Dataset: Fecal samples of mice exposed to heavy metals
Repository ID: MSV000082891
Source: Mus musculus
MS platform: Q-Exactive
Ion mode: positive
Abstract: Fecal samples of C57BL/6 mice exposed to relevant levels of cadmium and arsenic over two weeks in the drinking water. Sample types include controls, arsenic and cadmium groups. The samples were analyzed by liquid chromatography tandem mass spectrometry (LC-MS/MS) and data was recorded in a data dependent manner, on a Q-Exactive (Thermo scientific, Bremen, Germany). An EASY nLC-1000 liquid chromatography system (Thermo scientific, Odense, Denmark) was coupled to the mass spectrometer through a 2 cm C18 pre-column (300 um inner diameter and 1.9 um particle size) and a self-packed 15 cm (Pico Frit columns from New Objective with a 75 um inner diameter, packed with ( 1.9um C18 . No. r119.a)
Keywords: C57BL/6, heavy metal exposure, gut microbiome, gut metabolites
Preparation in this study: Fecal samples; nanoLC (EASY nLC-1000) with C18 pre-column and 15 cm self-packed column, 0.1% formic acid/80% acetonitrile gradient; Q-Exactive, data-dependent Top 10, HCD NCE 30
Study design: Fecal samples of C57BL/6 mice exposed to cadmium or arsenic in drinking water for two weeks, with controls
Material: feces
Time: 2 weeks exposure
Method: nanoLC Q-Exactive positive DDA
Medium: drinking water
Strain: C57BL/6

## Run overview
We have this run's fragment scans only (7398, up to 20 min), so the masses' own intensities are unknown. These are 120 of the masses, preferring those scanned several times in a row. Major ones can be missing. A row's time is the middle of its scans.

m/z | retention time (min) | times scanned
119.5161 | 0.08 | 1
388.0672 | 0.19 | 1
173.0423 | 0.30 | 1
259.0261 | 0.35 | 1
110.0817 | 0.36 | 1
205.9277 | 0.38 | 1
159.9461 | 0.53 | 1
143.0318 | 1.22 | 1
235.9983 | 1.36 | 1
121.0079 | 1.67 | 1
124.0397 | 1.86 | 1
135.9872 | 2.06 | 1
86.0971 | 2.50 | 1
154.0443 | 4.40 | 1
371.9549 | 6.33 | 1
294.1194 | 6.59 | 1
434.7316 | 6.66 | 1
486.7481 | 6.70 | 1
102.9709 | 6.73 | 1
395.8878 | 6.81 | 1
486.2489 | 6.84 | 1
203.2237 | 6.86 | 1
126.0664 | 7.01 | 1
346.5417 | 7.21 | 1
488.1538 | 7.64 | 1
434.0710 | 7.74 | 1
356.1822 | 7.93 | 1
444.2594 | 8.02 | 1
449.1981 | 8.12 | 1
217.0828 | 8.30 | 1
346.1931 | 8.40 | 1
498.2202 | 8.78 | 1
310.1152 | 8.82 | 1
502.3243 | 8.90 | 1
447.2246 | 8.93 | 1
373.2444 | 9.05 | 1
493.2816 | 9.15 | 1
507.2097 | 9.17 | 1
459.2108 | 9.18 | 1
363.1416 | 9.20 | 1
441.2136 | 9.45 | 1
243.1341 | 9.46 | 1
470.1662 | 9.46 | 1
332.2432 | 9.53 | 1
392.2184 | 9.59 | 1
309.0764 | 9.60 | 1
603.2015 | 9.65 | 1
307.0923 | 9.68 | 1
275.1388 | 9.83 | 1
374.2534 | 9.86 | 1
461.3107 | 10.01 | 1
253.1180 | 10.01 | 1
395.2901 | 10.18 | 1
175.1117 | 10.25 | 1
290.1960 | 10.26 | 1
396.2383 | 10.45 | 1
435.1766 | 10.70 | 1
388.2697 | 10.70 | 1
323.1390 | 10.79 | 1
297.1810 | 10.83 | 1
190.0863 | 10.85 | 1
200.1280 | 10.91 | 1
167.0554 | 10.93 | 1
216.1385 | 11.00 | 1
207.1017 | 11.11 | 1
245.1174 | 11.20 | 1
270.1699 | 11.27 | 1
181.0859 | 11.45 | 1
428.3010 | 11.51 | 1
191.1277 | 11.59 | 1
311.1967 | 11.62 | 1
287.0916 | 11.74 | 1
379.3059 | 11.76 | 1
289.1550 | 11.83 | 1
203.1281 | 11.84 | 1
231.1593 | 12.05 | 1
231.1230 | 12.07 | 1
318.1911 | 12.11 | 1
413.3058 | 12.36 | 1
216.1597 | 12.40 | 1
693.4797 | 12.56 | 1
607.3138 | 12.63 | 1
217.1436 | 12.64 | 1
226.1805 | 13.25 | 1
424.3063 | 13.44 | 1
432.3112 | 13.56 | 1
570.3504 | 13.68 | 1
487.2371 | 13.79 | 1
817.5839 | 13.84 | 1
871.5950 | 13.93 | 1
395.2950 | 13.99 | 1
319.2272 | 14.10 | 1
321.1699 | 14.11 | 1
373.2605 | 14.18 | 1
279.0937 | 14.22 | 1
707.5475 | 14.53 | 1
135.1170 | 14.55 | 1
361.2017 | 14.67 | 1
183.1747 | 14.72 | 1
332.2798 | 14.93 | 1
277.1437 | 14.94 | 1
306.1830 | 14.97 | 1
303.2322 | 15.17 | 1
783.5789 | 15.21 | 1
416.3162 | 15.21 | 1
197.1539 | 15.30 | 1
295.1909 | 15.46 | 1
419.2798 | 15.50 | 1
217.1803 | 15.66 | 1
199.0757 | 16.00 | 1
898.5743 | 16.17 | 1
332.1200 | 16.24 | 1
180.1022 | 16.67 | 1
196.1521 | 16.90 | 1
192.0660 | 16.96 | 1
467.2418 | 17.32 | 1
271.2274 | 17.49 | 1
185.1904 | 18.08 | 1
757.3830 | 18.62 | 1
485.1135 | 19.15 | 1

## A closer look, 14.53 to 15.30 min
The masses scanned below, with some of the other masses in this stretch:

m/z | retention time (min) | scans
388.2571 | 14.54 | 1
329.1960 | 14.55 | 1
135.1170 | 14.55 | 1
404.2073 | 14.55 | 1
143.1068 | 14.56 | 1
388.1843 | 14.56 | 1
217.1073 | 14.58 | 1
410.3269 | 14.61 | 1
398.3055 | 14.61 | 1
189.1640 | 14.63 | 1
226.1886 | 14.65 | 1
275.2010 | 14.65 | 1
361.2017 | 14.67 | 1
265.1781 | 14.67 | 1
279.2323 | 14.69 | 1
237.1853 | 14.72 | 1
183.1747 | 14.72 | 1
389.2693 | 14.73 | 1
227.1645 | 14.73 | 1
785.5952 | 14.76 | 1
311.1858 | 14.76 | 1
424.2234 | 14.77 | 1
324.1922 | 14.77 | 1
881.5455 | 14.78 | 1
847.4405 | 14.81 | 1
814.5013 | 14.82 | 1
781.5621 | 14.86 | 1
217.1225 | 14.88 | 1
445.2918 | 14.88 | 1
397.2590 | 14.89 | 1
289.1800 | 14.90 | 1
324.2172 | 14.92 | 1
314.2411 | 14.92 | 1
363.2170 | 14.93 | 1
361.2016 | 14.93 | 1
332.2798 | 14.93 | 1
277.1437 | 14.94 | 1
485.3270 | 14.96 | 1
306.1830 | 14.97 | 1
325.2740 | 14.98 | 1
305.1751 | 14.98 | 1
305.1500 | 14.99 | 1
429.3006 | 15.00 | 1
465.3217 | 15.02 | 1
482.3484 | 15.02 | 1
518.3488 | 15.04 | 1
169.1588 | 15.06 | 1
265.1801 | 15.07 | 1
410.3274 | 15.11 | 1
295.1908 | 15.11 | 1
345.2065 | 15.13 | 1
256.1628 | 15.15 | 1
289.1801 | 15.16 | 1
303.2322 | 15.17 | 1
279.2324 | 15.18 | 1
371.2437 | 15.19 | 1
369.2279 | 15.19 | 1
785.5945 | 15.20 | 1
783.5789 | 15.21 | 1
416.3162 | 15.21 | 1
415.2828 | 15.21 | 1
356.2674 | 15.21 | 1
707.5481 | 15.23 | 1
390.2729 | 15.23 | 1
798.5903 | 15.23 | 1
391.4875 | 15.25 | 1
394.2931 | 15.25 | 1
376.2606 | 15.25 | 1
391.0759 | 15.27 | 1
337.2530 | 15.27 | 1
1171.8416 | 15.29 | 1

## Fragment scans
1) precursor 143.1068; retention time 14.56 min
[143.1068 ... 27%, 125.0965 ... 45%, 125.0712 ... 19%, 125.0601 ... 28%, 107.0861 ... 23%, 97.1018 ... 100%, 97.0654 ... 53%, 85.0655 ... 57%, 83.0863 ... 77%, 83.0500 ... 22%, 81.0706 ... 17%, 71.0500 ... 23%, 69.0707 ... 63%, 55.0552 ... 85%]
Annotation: C8H15O2+; most likely C8H14O2 as [M+H]+. No structure assigned.
Annotated peaks:
- m/z 143.1068 C8H15O2+ precursor
- m/z 125.0965 C8H13O+ (H2O lost)
- m/z 107.0861 C8H11+ (2 H2O lost)
- m/z 97.1018 C7H13+ (CH2O2 lost)
- m/z 97.0654 C6H9O+ (C2H6O lost)
- m/z 85.0655 C5H9O+ (C3H6O lost)
- m/z 83.0863 C6H11+ (C2H4O2 lost)
- m/z 83.0500 C5H7O+ (C3H8O lost)
- m/z 81.0706 C6H9+ (C2H6O2 lost)
- m/z 71.0500 C4H7O+ (C4H8O lost)
- m/z 69.0707 C5H9+ (C3H6O2 lost)
- m/z 55.0552 C4H7+ (C4H8O2 lost)

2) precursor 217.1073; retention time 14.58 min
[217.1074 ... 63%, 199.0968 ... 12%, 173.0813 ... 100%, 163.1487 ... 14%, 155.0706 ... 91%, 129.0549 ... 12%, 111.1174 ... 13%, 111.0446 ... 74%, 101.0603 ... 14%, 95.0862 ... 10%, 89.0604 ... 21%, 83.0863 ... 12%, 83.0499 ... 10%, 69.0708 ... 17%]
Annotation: C10H17O5+; most likely C10H16O5 as [M+H]+. No structure assigned.
Annotated peaks:
- m/z 217.1074 C10H17O5+ precursor
- m/z 199.0968 C10H15O4+ (H2O lost)
- m/z 173.0813 C8H13O4+ (C2H4O lost)
- m/z 155.0706 C8H11O3+ (C2H6O2 lost)
- m/z 129.0549 C6H9O3+ (C4H8O2 lost)
- m/z 111.1174 C8H15+
- m/z 111.0446 C6H7O2+
- m/z 101.0603 C5H9O2+
- m/z 95.0862 C7H11+
- m/z 89.0604 C4H9O2+
- m/z 83.0863 C6H11+
- m/z 83.0499 C5H7O+
- m/z 69.0708 C5H9+

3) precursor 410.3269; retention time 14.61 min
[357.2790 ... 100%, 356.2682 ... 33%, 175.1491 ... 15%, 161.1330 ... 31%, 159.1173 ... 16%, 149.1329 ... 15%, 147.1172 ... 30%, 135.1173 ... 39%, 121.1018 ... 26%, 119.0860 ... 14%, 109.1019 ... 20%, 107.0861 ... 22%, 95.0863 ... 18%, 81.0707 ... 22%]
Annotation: Likely Deoxycholic acid, CC(CCC(=O)O)C1CCC2C3CCC4CC(O)CCC4(C)C3CC(O)C12C or a close isomer (C24H40O4, [M+NH4]+). Class: Steroids and steroid derivatives.
Annotated peaks:
- m/z 357.2790 C24H37O2+ (2 H2O + NH3 lost)
- m/z 175.1491 C13H19+
- m/z 161.1330 C12H17+
- m/z 159.1173 C12H15+
- m/z 149.1329 C11H17+
- m/z 147.1172 C11H15+
- m/z 135.1173 C10H15+
- m/z 121.1018 C9H13+
- m/z 119.0860 C9H11+
- m/z 109.1019 C8H13+
- m/z 107.0861 C8H11+
- m/z 95.0863 C7H11+
- m/z 81.0707 C6H9+
Structure candidates for C24H40O4 [M+NH4]+, most likely first:
- 0.39 Deoxycholic acid, CC(CCC(=O)O)C1CCC2C3CCC4CC(O)CCC4(C)C3CC(O)C12C
- 0.08 Hyodeoxycholic acid, CC(CCC(=O)O)C1CCC2C3CC(O)C4CC(O)CCC4(C)C3CCC12C
- 0.08 ChenoDeoxyCholic acid, CC(CCC(=O)O)C1CCC2C3C(O)CC4CC(O)CCC4(C)C3CCC12C
- 0.04 CC(CCC(=O)O)C1CCC2C3CCC4CC(O)CCC4(C)C3C(O)CC12C
- 0.04 11beta,12beta-Dihydroxy-5beta-cholan-24-oic Acid, CC(CCC(=O)O)C1CCC2C3CCC4CCCCC4(C)C3C(O)C(O)C12C
- 0.37 something else

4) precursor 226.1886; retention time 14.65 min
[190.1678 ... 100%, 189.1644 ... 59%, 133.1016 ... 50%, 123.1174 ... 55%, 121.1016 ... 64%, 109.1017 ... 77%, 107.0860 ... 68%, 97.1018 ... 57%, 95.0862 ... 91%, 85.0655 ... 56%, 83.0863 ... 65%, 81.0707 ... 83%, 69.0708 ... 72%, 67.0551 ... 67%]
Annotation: Composition C14H25O2+; not identified further. The selected precursor is its M+1 isotope peak.

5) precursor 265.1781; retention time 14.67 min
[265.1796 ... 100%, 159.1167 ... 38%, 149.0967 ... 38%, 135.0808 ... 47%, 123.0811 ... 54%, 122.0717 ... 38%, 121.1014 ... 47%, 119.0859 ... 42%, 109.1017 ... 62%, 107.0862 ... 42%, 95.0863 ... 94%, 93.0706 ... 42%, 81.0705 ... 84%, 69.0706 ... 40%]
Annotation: C14H26NaO3+; most likely C14H26O3 as [M+Na]+. No structure assigned. Another ion of the same compound would help confirm this.
Annotated peaks:
- m/z 265.1796 C14H26NaO3+ precursor
- m/z 159.1167 C12H15+
- m/z 135.0808 C9H11O+
- m/z 123.0811 C8H11O+
- m/z 121.1014 C9H13+
- m/z 119.0859 C9H11+
- m/z 109.1017 C8H13+
- m/z 107.0862 C8H11+
- m/z 95.0863 C7H11+
- m/z 93.0706 C7H9+
- m/z 81.0705 C6H9+
- m/z 69.0706 C5H9+

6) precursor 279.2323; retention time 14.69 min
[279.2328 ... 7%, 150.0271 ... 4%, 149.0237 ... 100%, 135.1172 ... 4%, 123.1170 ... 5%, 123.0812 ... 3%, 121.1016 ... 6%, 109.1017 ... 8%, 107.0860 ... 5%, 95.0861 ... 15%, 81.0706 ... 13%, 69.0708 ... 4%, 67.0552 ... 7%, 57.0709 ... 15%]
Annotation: Composition C18H31O2+; not identified further. Much of the strong signal is not assigned to this ion.

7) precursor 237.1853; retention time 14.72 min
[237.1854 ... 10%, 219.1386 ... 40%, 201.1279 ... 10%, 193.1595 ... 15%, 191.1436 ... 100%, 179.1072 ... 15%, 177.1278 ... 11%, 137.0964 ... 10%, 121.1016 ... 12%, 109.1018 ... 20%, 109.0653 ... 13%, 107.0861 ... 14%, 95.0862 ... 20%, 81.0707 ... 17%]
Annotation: C15H25O2+; most likely C15H24O2 as [M+H]+. No structure assigned.
Annotated peaks:
- m/z 237.1854 C15H25O2+ precursor
- m/z 193.1595 C13H21O+ (C2H4O lost)
- m/z 191.1436 C13H19O+ (C2H6O lost)
- m/z 179.1072 C11H15O2+ (C4H10 lost)
- m/z 177.1278 C12H17O+ (C3H8O lost)
- m/z 137.0964 C9H13O+
- m/z 121.1016 C9H13+
- m/z 109.1018 C8H13+
- m/z 109.0653 C7H9O+
- m/z 107.0861 C8H11+
- m/z 95.0862 C7H11+
- m/z 81.0707 C6H9+

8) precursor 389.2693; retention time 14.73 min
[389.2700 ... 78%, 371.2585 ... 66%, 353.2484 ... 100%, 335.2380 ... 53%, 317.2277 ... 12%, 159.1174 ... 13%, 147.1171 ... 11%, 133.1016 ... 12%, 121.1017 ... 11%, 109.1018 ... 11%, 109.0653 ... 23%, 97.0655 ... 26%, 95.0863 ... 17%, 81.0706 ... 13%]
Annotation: Likely 7alpha-hydroxy-3-oxochol-4-en-24-oate, CC(CCC(=O)O)C1CCC2C3C(O)CC4=CC(=O)CCC4(C)C3CCC12C or a close isomer (C24H36O4, [M+H]+). Class: Steroids and steroid derivatives.
Annotated peaks:
- m/z 389.2700 C24H37O4+ precursor
- m/z 371.2585 C24H35O3+ (H2O lost)
- m/z 353.2484 C24H33O2+ (2 H2O lost)
- m/z 335.2380 C24H31O+ (3 H2O lost)
- m/z 317.2277 C24H29+
- m/z 159.1174 C12H15+
- m/z 147.1171 C11H15+
- m/z 133.1016 C10H13+
- m/z 121.1017 C9H13+
- m/z 109.1018 C8H13+
- m/z 109.0653 C7H9O+
- m/z 97.0655 C6H9O+
- m/z 95.0863 C7H11+
- m/z 81.0706 C6H9+
Structure candidates for C24H36O4 [M+H]+, most likely first:
- 0.43 7alpha-hydroxy-3-oxochol-4-en-24-oate, CC(CCC(=O)O)C1CCC2C3C(O)CC4=CC(=O)CCC4(C)C3CCC12C
- 0.05 6beta-Hydroxy-3-oxochol-4-en-24-oic Acid, CC(CCC(=O)O)C1CCC2C3CC(O)C4=CC(=O)CCC4(C)C3CCC12C
- 0.04 CC(CCC(=O)O)C1CCC2C3CCC4=CC(=O)CCC4(C)C3(O)CCC12C
- 0.48 something else

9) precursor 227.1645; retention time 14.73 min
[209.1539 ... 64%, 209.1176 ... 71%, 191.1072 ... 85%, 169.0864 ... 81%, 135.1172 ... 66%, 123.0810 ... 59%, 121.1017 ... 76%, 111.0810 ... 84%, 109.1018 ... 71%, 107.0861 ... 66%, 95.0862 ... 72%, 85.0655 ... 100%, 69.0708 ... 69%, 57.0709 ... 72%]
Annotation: C13H23O3+; most likely C13H22O3 as [M+H]+. No structure assigned.
Annotated peaks:
- m/z 209.1539 C13H21O2+ (H2O lost)
- m/z 169.0864 C9H13O3+ (C4H10 lost)
- m/z 135.1172 C10H15+ (C3H8O3 lost)
- m/z 123.0810 C8H11O+
- m/z 121.1017 C9H13+
- m/z 111.0810 C7H11O+
- m/z 109.1018 C8H13+
- m/z 107.0861 C8H11+
- m/z 95.0862 C7H11+
- m/z 85.0655 C5H9O+
- m/z 69.0708 C5H9+
- m/z 57.0709 C4H9+

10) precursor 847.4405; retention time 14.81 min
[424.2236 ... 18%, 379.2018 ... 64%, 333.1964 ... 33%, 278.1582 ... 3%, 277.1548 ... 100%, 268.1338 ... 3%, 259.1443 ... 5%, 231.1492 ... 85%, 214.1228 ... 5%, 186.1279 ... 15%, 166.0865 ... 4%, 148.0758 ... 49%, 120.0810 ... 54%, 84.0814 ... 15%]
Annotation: Tentative composition C48H59N6O8+.
Annotated peaks:
- m/z 259.1443 C15H19N2O2+
- m/z 214.1228 C14H16NO+
- m/z 186.1279 C13H16N+
- m/z 166.0865 C9H12NO2+
- m/z 148.0758 C9H10NO+
- m/z 120.0810 C8H10N+
- m/z 84.0814 C5H10N+

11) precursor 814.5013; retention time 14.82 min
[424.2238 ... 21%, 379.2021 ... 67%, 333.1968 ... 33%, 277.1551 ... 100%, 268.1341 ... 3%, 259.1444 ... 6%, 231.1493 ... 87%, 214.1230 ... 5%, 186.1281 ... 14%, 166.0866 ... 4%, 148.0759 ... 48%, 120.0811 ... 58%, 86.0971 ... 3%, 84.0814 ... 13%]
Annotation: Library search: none. No confident formula. By mass alone: 120.0811 C8H10N+, 84.0814 C5H10N+.

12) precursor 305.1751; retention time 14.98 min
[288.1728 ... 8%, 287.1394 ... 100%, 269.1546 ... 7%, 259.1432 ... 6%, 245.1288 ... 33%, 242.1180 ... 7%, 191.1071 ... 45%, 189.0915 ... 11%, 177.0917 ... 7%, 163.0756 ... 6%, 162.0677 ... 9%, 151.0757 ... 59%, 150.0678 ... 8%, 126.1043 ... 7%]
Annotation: Tentative composition C18H25O4+.

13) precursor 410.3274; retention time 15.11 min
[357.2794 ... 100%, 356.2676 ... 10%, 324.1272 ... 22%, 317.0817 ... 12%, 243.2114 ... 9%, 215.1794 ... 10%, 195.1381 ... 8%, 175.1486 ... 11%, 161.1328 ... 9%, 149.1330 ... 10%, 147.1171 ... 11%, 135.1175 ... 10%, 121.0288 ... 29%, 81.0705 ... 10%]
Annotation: C24H44NO4+; most likely C24H40O4 as [M+NH4]+. No structure assigned. Class: Steroids and steroid derivatives.
Annotated peaks:
- m/z 357.2794 C24H37O2+ (2 H2O + NH3 lost)
- m/z 215.1794 C16H23+
- m/z 195.1381 C12H19O2+
- m/z 175.1486 C13H19+
- m/z 161.1328 C12H17+
- m/z 149.1330 C11H17+
- m/z 147.1171 C11H15+
- m/z 135.1175 C10H15+
- m/z 121.0288 C7H5O2+
- m/z 81.0705 C6H9+
Structure candidates for C24H40O4 [M+NH4]+, most likely first:
- 0.17 Hyodeoxycholic acid, CC(CCC(=O)O)C1CCC2C3CC(O)C4CC(O)CCC4(C)C3CCC12C
- 0.12 Deoxycholic acid, CC(CCC(=O)O)C1CCC2C3CCC4CC(O)CCC4(C)C3CC(O)C12C
- 0.11 CC(CCC(=O)O)C1CCC2C3CCC4CC(O)CCC4(C)C3C(O)CC12C
- 0.09 ChenoDeoxyCholic acid, CC(CCC(=O)O)C1CCC2C3C(O)CC4CC(O)CCC4(C)C3CCC12C
- 0.08 1beta,3alpha-Dihydroxy-5beta-cholan-24-oic Acid, CC(CCC(=O)O)C1CCC2C3CCC4CC(O)CC(O)C4(C)C3CCC12C
- 0.43 something else

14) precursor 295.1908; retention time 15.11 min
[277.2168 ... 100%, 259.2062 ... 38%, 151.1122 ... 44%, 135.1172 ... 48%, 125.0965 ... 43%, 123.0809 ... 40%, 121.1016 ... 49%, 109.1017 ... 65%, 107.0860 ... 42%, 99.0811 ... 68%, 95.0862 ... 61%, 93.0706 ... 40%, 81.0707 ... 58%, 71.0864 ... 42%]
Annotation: Tentative composition C17H27O4+.
Annotated peaks:
- m/z 151.1122 C10H15O+
- m/z 135.1172 C10H15+
- m/z 125.0965 C8H13O+
- m/z 123.0809 C8H11O+
- m/z 121.1016 C9H13+
- m/z 109.1017 C8H13+
- m/z 107.0860 C8H11+
- m/z 99.0811 C6H11O+
- m/z 95.0862 C7H11+
- m/z 93.0706 C7H9+
- m/z 81.0707 C6H9+
- m/z 71.0864 C5H11+

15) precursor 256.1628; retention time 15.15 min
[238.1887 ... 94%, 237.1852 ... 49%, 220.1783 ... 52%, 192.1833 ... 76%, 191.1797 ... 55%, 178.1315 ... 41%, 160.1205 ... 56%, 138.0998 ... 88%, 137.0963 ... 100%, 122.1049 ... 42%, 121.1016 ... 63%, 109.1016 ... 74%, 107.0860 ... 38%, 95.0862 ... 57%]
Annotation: Composition C14H23O4+; not identified further. The selected precursor is its M+1 isotope peak.

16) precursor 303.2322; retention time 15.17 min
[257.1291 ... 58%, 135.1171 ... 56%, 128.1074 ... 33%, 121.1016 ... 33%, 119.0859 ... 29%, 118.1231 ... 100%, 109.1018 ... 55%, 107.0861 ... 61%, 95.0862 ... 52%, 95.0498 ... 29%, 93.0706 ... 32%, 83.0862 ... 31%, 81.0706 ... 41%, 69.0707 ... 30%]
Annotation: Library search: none. No confident formula. By mass alone: 135.1171 C10H15+, 121.1016 C9H13+, 119.0859 C9H11+, 109.1018 C8H13+, 107.0861 C8H11+, 95.0862 C7H11+, 95.0498 C6H7O+, 93.0706 C7H9+, 83.0862 C6H11+, 81.0706 C6H9+, 69.0707 C5H9+.

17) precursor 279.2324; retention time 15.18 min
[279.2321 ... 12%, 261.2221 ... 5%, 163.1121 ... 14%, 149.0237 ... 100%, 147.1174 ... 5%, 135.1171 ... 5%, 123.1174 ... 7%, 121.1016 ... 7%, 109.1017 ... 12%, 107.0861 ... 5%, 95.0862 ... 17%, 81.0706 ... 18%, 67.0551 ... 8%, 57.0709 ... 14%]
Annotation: Tentative composition C18H31O2+. Much of the strong signal is not assigned to this ion.

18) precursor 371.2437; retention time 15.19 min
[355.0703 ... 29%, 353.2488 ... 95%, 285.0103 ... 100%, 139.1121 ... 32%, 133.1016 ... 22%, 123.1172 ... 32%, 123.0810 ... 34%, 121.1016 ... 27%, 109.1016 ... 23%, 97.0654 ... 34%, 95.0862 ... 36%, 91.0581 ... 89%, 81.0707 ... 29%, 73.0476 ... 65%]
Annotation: Composition C20H35O6+; not identified further. Another ion of the same compound would help confirm this.
Annotated peaks:
- m/z 139.1121 C9H15O+
- m/z 133.1016 C10H13+
- m/z 123.1172 C9H15+
- m/z 123.0810 C8H11O+
- m/z 121.1016 C9H13+
- m/z 109.1016 C8H13+
- m/z 97.0654 C6H9O+
- m/z 95.0862 C7H11+
- m/z 81.0707 C6H9+

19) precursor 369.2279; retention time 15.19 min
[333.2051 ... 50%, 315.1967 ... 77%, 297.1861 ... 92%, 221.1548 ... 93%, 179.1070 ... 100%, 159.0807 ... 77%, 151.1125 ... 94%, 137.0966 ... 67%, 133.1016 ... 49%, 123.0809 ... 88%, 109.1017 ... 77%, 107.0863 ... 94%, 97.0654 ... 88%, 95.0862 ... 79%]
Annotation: C20H33O6+; most likely C20H32O6 as [M+H]+. No structure assigned.
Annotated peaks:
- m/z 315.1967 C20H27O3+ (3 H2O lost)
- m/z 297.1861 C20H25O2+
- m/z 221.1548 C14H21O2+
- m/z 179.1070 C11H15O2+
- m/z 159.0807 C11H11O+
- m/z 151.1125 C10H15O+
- m/z 137.0966 C9H13O+
- m/z 133.1016 C10H13+
- m/z 123.0809 C8H11O+
- m/z 109.1017 C8H13+
- m/z 107.0863 C8H11+
- m/z 97.0654 C6H9O+
- m/z 95.0862 C7H11+

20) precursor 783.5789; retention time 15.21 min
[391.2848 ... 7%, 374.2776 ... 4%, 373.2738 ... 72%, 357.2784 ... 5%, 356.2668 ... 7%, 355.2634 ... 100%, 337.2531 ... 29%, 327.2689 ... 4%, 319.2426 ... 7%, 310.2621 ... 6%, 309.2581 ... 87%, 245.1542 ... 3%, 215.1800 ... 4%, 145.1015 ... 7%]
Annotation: Tentative composition C48H79O8+. This spectrum alone may not be enough to confirm it.
Annotated peaks:
- m/z 391.2848 C24H39O4+
- m/z 373.2738 C24H37O3+
- m/z 355.2634 C24H35O2+
- m/z 337.2531 C24H33O+
- m/z 327.2689 C23H35O+
- m/z 319.2426 C24H31+
- m/z 309.2581 C23H33+
- m/z 145.1015 C11H13+
Structure candidates for C48H78O8 [M+H]+, most likely first:
- 0.20 CC(CCC(=O)O)C1CCC2C3C(O)CC4CC(OC(=O)CCC(C)C5CCC6C7C(O)CC8CC(O)CCC8(C)C7CC(O)C56C)CCC4(C)C3CCC12C
- 0.05 CC(CCC(=O)OC1CCC2(C)C(C1)CC(O)C1C2CC(O)C2(C)C(C(C)CCC(=O)O)CCC12)C1CCC2C3CCC4CC(O)CCC4(C)C3CC(O)C12C
- 0.04 CC(CCC(=O)OC1CCC2(C)C(C1)CC(O)C1C2CC(O)C2(C)C(C(C)CCC(=O)O)CCC12)C1CCC2C3C(O)CC4CC(O)CCC4(C)C3CCC12C
- 0.71 something else

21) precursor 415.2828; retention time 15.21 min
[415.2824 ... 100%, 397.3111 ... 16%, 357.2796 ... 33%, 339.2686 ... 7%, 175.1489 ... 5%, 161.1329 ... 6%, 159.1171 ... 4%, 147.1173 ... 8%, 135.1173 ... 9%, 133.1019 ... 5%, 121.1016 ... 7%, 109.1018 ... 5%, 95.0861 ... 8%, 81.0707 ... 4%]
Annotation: Likely ChenoDeoxyCholic acid, CC(CCC(=O)O)C1CCC2C3C(O)CC4CC(O)CCC4(C)C3CCC12C or a close isomer (C24H40O4, [M+Na]+). Class: Steroids and steroid derivatives.
Annotated peaks:
- m/z 415.2824 C24H40NaO4+ precursor
- m/z 175.1489 C13H19+
- m/z 161.1329 C12H17+
- m/z 159.1171 C12H15+
- m/z 147.1173 C11H15+
- m/z 135.1173 C10H15+
- m/z 133.1019 C10H13+
- m/z 121.1016 C9H13+
- m/z 109.1018 C8H13+
- m/z 95.0861 C7H11+
- m/z 81.0707 C6H9+

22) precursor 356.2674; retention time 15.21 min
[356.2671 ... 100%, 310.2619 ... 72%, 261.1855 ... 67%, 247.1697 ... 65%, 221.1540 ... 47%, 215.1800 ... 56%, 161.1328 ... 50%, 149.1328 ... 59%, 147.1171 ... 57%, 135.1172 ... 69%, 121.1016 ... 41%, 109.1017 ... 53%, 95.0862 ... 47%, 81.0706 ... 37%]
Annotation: Tentative composition C24H35O2+. The selected precursor is its M+1 isotope peak.

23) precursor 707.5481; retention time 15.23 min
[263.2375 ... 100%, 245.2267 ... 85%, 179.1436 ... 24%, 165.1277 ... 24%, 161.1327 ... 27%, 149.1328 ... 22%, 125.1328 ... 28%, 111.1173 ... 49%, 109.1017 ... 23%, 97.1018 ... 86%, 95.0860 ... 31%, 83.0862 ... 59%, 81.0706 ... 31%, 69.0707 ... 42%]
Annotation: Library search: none. Formula candidates: C42H75O8+, score 0.60. The first would be C42H74O8 as [M+H]+. Under C42H75O8+: assigned product ions: 263.2375 C18H31O+, 245.2267 C18H29+, 179.1436 C12H19O+, 165.1277 C11H17O+, 161.1327 C12H17+, 149.1328 C11H17+, 125.1328 C9H17+, 111.1173 C8H15+, 109.1017 C8H13+, 97.1018 C7H13+, 95.0860 C7H11+, 83.0862 C6H11+, 81.0706 C6H9+, 69.0707 C5H9+.

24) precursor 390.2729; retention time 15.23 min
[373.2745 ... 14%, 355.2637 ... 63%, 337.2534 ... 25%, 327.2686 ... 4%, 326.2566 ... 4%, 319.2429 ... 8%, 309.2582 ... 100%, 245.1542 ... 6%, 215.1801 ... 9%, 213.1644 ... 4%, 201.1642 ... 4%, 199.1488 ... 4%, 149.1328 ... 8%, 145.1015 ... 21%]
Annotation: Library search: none. No confident formula. By mass alone: 149.1328 C11H17+, 145.1015 C11H13+.

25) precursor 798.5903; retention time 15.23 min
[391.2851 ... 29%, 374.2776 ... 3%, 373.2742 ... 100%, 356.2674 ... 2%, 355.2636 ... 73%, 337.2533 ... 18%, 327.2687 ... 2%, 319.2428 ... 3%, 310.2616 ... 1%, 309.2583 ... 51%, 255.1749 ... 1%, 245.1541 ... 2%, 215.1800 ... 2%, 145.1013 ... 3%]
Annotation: Likely 12-Ketolithocholic acid, CC(CCC(=O)O)C1CCC2C3CCC4CC(O)CCC4(C)C3CC(=O)C12C or a close isomer (C24H38O4, [2M+NH4]+). Class: Steroids and steroid derivatives. Another ion of the same compound would help confirm this.
Annotated peaks:
- m/z 391.2851 C24H39O4+
- m/z 373.2742 C24H37O3+
- m/z 355.2636 C24H35O2+
- m/z 337.2533 C24H33O+
- m/z 309.2583 C23H33+

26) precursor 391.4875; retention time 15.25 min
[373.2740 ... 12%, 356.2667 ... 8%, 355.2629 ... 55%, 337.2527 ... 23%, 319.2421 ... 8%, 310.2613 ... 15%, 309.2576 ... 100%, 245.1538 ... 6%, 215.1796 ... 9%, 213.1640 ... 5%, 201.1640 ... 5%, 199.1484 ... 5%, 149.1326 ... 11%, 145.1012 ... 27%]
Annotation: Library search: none. No confident formula. By mass alone: 149.1326 C11H17+, 145.1012 C11H13+.

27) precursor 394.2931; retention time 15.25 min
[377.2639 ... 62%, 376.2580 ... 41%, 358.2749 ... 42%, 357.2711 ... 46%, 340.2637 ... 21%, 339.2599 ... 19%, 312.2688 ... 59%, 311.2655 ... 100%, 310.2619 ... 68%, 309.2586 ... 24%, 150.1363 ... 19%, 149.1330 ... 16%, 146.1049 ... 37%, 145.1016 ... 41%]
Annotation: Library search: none. No confident formula. Precursor loses 3 H2O to 340.2637. By mass alone: 149.1330 C11H17+, 145.1016 C11H13+.

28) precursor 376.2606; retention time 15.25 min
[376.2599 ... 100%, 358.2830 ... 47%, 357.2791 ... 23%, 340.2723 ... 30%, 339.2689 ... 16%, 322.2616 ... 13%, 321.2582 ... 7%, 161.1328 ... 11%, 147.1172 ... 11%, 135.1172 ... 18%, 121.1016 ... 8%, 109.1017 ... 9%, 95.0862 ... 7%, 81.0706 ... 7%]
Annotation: Tentative composition C21H34N3O3+. This spectrum alone may not be enough to confirm it.

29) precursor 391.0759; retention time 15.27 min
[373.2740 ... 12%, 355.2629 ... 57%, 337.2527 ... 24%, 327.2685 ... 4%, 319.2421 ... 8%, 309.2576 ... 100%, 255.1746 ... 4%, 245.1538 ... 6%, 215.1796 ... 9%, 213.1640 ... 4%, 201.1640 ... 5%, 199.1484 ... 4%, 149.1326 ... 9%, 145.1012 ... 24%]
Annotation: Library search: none. No confident formula. By mass alone: 149.1326 C11H17+, 145.1012 C11H13+.

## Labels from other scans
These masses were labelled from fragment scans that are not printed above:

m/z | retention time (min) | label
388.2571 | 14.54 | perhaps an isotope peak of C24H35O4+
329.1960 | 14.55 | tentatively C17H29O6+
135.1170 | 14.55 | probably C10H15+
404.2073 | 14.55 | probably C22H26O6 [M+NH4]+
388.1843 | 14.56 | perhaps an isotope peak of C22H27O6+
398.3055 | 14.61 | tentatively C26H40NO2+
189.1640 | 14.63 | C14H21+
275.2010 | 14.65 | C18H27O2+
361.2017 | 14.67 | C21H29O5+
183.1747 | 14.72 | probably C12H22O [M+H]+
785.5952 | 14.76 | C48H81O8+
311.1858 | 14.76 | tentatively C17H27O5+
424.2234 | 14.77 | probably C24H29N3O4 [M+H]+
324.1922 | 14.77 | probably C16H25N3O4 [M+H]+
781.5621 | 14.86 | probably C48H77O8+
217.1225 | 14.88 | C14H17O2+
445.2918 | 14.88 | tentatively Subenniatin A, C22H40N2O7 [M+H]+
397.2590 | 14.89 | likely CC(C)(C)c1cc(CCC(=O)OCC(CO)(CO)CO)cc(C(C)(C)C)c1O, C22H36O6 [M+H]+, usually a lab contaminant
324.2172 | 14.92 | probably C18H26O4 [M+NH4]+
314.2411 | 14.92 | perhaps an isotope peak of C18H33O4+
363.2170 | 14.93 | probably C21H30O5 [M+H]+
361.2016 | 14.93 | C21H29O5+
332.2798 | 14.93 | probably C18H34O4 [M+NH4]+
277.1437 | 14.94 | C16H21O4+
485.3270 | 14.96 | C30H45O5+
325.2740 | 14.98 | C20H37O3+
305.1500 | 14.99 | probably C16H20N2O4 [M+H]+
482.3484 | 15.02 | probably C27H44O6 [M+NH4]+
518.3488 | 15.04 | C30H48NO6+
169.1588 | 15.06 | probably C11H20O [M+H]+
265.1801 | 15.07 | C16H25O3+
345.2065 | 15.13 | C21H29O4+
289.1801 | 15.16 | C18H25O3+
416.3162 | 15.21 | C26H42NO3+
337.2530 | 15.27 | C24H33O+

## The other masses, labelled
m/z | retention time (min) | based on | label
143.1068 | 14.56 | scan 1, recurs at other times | probably C8H14O2 [M+H]+ (perhaps background, or a peak's tail)
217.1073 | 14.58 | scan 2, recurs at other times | probably C10H16O5 [M+H]+ (perhaps background, or a peak's tail)
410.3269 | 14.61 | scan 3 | likely Deoxycholic acid or an isomer, C24H40O4 [M+NH4]+
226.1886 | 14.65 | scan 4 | perhaps an isotope peak of C14H25O2+
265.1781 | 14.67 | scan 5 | probably C14H26O3 [M+Na]+
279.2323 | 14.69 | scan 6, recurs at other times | probably C18H31O2+ (the spectrum may be mixed) (perhaps background, or a peak's tail)
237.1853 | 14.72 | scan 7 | probably C15H24O2 [M+H]+
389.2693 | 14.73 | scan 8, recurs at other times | likely 7alpha-hydroxy-3-oxochol-4-en-24-oate or an isomer, C24H36O4 [M+H]+ (perhaps background, or a peak's tail)
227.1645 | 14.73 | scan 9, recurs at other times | probably C13H22O3 [M+H]+ (perhaps background, or a peak's tail)
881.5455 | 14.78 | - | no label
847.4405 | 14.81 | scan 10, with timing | probably [2M+H]+ of the molecule that gives 424.2234 (C24H29N3O4)
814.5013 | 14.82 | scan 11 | no label
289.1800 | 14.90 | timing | probably [M+H-H2O]+ of the molecule that gives 324.2172 (C18H26O4)
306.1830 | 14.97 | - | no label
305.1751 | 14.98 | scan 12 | tentatively C18H25O4+
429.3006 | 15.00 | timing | probably [M+H-2H2O]+ of the molecule that gives 482.3484 (C27H44O6)
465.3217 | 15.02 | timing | probably [M+H]+ of the molecule that gives 482.3484 (C27H44O6)
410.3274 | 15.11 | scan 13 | probably C24H40O4 [M+NH4]+
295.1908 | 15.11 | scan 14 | tentatively C17H27O4+
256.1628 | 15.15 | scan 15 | perhaps an isotope peak of C14H23O4+
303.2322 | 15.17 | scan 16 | no label
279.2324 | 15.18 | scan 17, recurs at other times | tentatively C18H31O2+ (the spectrum may be mixed) (perhaps background, or a peak's tail)
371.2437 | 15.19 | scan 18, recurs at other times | probably C20H35O6+ (perhaps background, or a peak's tail)
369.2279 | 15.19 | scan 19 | probably C20H32O6 [M+H]+
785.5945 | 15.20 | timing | probably [2M+H]+ of the molecule that gives 415.2828 (likely ChenoDeoxyCholic acid or an isomer)
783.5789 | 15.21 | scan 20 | tentatively C48H79O8+
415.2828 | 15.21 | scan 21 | likely ChenoDeoxyCholic acid or an isomer, C24H40O4 [M+Na]+
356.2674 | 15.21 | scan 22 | perhaps an isotope peak of C24H35O2+
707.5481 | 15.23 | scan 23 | no label
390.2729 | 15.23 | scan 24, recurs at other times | no label (perhaps background, or a peak's tail)
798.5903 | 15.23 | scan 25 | likely 12-Ketolithocholic acid or an isomer, C24H38O4 [2M+NH4]+
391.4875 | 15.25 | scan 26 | no label
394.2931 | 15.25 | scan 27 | no label
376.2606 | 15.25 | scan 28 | tentatively C21H34N3O3+
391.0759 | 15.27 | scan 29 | no label
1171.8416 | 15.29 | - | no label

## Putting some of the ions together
- At 14.77 min, 2 masses probably come from one molecule, C24H29N3O4: 424.2234 [M+H]+ and 847.4405 [2M+H]+.
- At 14.92 min, 2 masses probably come from one molecule, C18H26O4: 324.2172 [M+NH4]+ and 289.1800 [M+H-H2O]+.
- At 15.02 min, 3 masses probably come from one molecule, C27H44O6: 482.3484 [M+NH4]+, 465.3217 [M+H]+ and 429.3006 [M+H-2H2O]+.
- At 15.21 min, 2 masses probably come from one molecule, likely ChenoDeoxyCholic acid or an isomer (C24H40O4): 415.2828 [M+Na]+ and 785.5945 [2M+H]+.